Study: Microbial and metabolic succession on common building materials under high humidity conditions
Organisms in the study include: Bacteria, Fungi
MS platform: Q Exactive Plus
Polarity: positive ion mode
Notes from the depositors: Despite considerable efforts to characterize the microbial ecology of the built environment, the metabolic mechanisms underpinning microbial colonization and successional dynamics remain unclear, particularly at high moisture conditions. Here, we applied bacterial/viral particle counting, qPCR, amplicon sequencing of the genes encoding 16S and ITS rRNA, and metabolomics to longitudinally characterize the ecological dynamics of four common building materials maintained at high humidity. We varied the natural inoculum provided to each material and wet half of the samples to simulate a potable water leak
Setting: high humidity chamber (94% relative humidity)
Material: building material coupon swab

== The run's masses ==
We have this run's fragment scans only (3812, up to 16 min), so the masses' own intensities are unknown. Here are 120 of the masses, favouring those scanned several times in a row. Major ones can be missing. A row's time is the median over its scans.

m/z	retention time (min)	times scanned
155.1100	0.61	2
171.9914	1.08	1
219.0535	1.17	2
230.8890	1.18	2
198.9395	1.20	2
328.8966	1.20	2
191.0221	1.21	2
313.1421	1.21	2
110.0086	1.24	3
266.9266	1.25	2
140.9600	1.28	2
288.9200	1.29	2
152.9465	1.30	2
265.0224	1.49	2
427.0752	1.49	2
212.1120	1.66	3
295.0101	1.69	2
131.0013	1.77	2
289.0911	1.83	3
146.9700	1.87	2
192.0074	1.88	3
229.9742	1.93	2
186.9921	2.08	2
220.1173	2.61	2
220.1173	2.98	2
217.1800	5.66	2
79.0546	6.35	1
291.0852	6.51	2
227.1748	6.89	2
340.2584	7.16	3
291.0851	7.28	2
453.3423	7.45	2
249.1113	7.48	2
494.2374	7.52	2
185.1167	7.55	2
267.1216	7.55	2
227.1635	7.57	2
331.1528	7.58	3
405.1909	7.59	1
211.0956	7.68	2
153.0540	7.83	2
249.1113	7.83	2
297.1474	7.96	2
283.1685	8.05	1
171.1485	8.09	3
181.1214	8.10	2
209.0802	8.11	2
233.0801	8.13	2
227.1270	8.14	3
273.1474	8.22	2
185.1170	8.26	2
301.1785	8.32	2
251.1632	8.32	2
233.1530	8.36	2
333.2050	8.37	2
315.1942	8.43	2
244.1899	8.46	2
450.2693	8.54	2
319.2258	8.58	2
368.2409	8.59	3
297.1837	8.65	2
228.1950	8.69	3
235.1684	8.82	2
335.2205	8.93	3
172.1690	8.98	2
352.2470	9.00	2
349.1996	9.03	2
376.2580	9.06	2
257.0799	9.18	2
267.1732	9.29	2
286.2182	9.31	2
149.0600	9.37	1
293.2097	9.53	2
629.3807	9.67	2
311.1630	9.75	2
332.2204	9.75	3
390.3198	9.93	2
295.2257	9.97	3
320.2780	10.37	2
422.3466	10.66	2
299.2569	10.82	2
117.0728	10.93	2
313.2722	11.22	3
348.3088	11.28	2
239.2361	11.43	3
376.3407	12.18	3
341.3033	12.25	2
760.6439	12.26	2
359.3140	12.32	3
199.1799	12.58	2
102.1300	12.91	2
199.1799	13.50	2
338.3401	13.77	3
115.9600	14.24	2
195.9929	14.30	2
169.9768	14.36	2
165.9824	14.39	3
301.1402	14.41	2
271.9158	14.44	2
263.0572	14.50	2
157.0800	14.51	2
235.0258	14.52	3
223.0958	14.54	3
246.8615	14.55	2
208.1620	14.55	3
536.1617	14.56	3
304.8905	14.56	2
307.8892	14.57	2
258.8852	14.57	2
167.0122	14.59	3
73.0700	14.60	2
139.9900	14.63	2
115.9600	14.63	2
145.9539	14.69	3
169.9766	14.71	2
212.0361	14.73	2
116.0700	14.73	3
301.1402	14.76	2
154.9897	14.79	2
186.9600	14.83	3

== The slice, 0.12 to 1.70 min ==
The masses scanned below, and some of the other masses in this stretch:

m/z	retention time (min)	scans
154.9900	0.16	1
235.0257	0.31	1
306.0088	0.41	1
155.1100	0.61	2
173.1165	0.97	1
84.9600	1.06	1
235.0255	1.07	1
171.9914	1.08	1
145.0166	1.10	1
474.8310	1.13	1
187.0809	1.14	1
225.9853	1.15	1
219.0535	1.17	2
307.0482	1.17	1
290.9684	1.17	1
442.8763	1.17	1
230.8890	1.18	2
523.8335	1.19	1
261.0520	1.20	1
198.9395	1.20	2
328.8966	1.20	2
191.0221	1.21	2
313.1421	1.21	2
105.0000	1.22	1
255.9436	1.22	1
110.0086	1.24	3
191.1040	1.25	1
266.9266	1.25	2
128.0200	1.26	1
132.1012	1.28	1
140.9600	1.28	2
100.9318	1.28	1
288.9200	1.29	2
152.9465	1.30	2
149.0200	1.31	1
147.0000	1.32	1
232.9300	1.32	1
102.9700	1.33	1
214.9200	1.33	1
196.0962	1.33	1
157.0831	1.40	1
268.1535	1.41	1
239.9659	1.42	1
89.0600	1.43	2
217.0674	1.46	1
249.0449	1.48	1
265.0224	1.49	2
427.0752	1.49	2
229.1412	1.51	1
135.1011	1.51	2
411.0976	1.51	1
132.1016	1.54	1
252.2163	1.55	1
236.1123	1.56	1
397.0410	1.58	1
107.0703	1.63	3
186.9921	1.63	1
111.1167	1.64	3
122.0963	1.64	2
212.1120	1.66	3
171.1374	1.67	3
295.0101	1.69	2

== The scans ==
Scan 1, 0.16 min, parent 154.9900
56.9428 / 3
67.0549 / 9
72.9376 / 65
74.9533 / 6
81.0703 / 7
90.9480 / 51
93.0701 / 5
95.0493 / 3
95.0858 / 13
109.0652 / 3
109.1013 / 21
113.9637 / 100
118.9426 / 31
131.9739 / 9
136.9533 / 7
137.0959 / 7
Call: Likely inorganic or metal-containing ion.

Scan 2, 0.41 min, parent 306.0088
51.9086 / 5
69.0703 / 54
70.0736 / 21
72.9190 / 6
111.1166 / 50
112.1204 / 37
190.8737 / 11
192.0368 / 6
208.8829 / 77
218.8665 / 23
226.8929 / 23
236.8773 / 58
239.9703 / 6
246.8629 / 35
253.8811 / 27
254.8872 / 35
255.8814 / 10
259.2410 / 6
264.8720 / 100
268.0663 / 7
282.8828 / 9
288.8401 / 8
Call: By mass alone: 69.0703 C5H9+.

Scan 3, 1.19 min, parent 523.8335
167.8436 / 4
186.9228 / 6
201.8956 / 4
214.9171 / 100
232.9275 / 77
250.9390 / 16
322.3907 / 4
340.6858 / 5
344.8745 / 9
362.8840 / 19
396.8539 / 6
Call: Likely inorganic or metal-containing ion.

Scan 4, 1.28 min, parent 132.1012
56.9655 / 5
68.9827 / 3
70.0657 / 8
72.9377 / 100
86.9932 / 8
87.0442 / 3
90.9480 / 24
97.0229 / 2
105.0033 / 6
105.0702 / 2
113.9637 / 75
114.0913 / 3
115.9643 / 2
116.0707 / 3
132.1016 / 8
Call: Ion formula probably C6H14NO2+. Much of the strong signal is not assigned to this ion.

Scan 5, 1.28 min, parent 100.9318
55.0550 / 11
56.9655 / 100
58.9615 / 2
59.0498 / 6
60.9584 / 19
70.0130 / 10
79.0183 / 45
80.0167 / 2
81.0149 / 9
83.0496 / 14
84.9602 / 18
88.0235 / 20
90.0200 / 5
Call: Not annotated.

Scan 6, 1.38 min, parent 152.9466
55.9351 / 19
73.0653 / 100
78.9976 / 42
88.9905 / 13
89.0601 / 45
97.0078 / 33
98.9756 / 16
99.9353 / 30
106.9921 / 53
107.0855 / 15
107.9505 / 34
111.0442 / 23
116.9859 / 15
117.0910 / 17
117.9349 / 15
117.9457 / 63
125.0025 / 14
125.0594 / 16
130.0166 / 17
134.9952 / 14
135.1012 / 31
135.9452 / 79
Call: No confident match or formula.

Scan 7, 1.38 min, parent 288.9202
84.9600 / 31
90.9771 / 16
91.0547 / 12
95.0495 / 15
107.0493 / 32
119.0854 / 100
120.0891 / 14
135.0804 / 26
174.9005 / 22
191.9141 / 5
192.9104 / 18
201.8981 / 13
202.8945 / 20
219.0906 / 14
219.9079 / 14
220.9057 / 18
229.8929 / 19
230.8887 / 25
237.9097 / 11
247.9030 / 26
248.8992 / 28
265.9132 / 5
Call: Likely inorganic or metal-containing ion.

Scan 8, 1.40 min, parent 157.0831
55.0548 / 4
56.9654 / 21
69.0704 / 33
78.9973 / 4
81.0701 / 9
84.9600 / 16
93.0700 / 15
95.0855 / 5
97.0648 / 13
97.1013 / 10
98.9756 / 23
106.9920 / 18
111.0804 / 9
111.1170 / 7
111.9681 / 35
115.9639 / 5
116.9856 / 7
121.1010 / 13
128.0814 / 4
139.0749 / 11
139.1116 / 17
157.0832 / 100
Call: Ion formula probably C6H14NaO3+.

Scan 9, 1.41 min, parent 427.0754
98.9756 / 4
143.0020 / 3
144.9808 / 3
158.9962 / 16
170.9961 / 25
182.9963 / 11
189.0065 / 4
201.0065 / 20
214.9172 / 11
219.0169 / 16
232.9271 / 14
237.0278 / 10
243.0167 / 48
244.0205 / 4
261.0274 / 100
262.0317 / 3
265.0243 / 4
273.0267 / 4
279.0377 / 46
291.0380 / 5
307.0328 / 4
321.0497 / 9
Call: Likely metal adduct ion.

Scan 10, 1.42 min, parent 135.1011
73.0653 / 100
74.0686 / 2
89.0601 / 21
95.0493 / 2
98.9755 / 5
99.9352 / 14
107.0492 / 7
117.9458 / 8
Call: [M+H]+ of C6H14O3, probably 2-(2-Ethoxyethoxy)ethanol, CCOCCOCCO. Likely class: Organooxygen compounds.
Fragment ions:
73.0653 C4H9O+ (*CCOCC)
89.0601 C4H9O2+ (C2H6O lost)
Candidates for C6H14O3 [M+H]+, with the chance of each:
2-(2-Ethoxyethoxy)ethanol, CCOCCOCCO: 0.77
none of these: 0.23

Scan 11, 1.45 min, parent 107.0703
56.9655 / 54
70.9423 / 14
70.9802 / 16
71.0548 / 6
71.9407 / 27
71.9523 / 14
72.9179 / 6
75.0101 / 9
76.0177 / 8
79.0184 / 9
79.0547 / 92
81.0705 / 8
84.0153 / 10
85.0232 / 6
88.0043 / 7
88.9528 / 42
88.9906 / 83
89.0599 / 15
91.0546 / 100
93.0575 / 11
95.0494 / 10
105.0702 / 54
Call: The ion is C4H11O3+. This scan alone may not settle the call. Much of the strong signal is not assigned to this ion.

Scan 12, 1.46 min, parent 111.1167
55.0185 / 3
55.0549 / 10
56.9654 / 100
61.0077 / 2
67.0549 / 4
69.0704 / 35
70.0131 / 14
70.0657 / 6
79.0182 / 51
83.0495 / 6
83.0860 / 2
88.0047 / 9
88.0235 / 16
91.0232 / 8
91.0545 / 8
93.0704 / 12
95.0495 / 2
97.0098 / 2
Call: Ion formula probably C8H15+. This scan alone may not settle the call. Much of the strong signal is not assigned to this ion.

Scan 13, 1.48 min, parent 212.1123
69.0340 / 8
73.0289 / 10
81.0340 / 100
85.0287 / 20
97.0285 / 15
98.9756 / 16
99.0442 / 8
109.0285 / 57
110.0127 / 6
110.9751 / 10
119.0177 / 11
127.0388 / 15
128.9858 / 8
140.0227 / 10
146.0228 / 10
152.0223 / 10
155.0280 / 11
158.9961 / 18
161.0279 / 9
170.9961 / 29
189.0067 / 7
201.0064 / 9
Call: [M+NH4]+ of C7H14O6; probably Quebrachitol, COC1C(O)C(O)C(O)C(O)C1O or a near isomer.
Fragment ions:
69.0340 C4H5O+
73.0289 C3H5O2+
81.0340 C5H5O+
85.0287 C4H5O2+
97.0285 C5H5O2+
99.0442 C5H7O2+
109.0285 C6H5O2+
127.0388 C6H7O3+
Candidates for C7H14O6 [M+NH4]+, with the chance of each:
Quebrachitol, COC1C(O)C(O)C(O)C(O)C1O: 0.41
none of these: 0.59

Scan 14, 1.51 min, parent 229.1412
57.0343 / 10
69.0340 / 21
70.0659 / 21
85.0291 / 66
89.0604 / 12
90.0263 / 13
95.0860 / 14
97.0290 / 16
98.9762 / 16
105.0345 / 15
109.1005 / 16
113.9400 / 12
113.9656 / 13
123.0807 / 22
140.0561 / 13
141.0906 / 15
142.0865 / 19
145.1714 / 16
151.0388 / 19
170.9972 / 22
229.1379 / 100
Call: By mass alone: 109.1005 C8H13+, 89.0604 C4H9O2+, 70.0659 C4H8N+.

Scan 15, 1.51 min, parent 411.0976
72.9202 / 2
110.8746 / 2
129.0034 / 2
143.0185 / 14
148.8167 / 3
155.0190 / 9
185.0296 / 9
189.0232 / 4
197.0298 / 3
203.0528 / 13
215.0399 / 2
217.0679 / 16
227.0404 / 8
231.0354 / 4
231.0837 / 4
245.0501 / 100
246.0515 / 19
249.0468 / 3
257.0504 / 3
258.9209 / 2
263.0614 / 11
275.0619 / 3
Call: Ranked ion formulas (unconfirmed): C12H19N4O12+, score 0.08.

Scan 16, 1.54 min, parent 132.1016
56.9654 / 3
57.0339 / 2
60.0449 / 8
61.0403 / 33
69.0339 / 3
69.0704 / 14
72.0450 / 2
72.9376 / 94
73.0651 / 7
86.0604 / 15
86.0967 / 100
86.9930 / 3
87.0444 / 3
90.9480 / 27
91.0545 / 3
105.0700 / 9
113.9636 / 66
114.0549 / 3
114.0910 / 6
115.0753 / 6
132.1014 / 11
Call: C6H14NO2+; most likely C6H13NO2 as [M+H]+. No structure assigned. Much of the strong signal is not assigned to this ion.

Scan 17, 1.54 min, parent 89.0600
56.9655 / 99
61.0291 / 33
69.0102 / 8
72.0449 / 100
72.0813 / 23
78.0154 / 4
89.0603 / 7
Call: The ion is C4H9O2+. This scan alone may not settle the call. Much of the strong signal is not assigned to this ion.

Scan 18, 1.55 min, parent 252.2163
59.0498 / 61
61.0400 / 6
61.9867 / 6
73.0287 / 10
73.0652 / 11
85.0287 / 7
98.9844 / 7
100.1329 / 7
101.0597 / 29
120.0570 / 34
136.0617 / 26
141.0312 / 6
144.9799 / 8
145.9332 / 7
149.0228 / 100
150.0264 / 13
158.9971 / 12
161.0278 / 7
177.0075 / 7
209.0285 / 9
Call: Not annotated.

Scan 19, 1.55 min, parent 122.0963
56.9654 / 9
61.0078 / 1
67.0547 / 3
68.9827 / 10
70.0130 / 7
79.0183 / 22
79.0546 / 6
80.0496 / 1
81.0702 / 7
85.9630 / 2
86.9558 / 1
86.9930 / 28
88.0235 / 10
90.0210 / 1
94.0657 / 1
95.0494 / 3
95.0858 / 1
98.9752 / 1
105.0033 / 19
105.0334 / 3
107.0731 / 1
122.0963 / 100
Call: The ion is C8H12N+. This scan alone may not settle the call.

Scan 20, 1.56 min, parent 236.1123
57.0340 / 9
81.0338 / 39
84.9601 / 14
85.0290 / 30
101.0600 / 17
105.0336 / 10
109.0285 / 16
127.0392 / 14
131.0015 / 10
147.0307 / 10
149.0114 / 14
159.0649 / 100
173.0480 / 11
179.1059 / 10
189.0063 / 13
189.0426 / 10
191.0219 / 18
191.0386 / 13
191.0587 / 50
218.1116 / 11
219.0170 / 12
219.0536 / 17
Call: Ion formula probably C9H18NO6+.
Fragment ions:
57.0340 C3H5O+
81.0338 C5H5O+
85.0290 C4H5O2+
101.0600 C5H9O2+
105.0336 C7H5O+
109.0285 C6H5O2+
127.0392 C6H7O3+
159.0649 C7H11O4+ (C2H7NO2 lost)
Candidates for C9H14O6 [M+NH4]+, with the chance of each:
triacetin, CC(=O)OCC(COC(C)=O)OC(C)=O: 0.10
6,7-dihydroxy-2,2-dimethoxycycloheptane-1,4-dione, COC1(OC)CC(=O)CC(O)C(O)C1=O: 0.04
none of these: 0.86

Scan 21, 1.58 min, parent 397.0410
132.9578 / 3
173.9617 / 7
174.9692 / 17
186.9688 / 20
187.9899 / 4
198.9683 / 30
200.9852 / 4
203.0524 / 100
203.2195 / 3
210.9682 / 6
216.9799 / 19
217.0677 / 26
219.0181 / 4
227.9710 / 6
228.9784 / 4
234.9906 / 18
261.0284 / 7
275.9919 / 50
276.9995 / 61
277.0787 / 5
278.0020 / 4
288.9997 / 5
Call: Ranked ion formulas (unconfirmed): C13H17O12S+, score 0.16. Neutral losses: C6H10O5 to 234.9906, C6H12O6 to 216.9799.

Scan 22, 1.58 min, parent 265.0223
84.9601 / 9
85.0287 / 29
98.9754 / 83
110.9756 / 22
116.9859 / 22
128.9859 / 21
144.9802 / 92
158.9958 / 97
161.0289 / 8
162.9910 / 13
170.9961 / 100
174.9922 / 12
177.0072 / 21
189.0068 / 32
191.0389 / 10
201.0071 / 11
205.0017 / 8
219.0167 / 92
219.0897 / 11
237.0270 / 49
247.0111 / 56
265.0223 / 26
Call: Reads as calcium adduct ion (CaC7H13O8+).

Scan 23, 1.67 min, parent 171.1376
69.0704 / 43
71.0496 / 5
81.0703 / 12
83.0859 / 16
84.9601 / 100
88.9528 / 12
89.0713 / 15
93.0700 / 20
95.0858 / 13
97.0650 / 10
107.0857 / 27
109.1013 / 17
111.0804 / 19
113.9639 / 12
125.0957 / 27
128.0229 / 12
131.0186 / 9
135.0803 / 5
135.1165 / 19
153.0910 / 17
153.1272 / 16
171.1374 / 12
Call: C10H19O2+; most likely C10H18O2 as [M+H]+. No structure assigned.
Fragment ions:
69.0704 C5H9+
71.0496 C4H7O+
81.0703 C6H9+ (C4H10O2 lost)
83.0859 C6H11+ (C4H8O2 lost)
93.0700 C7H9+
95.0858 C7H11+ (C3H8O2 lost)
97.0650 C6H9O+ (C4H10O lost)
107.0857 C8H11+
109.1013 C8H13+ (C2H6O2 lost)
111.0804 C7H11O+ (C3H8O lost)
125.0957 C8H13O+ (C2H6O lost)
135.1165 C10H15+ (2 H2O lost)
153.1272 C10H17O+ (H2O lost)
171.1374 C10H19O2+ (precursor)

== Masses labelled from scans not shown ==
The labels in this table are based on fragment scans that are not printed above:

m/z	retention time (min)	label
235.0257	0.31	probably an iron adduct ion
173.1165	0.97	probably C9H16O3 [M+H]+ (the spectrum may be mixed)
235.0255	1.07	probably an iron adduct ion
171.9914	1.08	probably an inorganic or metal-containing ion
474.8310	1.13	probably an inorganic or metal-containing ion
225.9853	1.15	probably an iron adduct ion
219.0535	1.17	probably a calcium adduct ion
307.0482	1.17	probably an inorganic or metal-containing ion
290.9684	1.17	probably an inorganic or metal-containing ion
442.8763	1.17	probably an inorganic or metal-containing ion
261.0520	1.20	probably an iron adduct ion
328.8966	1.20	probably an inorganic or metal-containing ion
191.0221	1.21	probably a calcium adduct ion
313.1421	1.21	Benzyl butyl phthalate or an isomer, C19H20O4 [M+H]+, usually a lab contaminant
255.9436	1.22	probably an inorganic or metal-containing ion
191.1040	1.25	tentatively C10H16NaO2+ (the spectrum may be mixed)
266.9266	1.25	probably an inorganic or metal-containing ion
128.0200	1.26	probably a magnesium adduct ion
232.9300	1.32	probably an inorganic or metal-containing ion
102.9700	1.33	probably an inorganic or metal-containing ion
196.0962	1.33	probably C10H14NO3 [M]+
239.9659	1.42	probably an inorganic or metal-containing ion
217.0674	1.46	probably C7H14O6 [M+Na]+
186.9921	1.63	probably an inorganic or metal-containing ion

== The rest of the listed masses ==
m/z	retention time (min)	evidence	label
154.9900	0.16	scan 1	probably an inorganic or metal-containing ion
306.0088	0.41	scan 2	no label
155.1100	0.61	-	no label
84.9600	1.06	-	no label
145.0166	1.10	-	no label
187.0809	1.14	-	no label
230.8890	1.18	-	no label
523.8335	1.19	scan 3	probably an inorganic or metal-containing ion
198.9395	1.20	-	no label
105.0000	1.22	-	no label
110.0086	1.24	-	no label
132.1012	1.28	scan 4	tentatively C6H14NO2+ (the spectrum may be mixed)
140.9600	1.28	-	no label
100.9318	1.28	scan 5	no label
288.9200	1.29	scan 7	probably an inorganic or metal-containing ion
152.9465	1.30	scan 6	no label
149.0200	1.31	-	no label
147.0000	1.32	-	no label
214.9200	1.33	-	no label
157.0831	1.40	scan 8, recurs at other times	tentatively C6H14NaO3+ (perhaps background, or a peak's tail)
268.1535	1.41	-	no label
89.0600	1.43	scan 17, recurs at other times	probably C4H9O2+ (the spectrum may be mixed) (perhaps background, or a peak's tail)
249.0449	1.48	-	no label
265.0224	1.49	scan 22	probably a calcium adduct ion
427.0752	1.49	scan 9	probably a metal adduct ion
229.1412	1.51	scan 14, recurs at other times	no label (perhaps background, or a peak's tail)
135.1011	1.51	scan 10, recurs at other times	likely 2-(2-Ethoxyethoxy)ethanol, C6H14O3 [M+H]+, usually a lab contaminant (perhaps background, or a peak's tail)
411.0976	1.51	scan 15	no label
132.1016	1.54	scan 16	probably C6H13NO2 [M+H]+ (the spectrum may be mixed)
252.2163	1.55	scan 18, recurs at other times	no label (perhaps background, or a peak's tail)
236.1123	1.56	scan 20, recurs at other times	tentatively C9H18NO6+ (perhaps background, or a peak's tail)
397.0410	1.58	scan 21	no label
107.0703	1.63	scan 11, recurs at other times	probably C4H11O3+ (the spectrum may be mixed) (perhaps background, or a peak's tail)
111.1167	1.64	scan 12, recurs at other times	tentatively C8H15+ (the spectrum may be mixed) (perhaps background, or a peak's tail)
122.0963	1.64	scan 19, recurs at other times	probably C8H12N+ (perhaps background, or a peak's tail)
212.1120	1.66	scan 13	likely Quebrachitol or an isomer, C7H14O6 [M+NH4]+
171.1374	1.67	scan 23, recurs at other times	probably C10H18O2 [M+H]+ (perhaps background, or a peak's tail)
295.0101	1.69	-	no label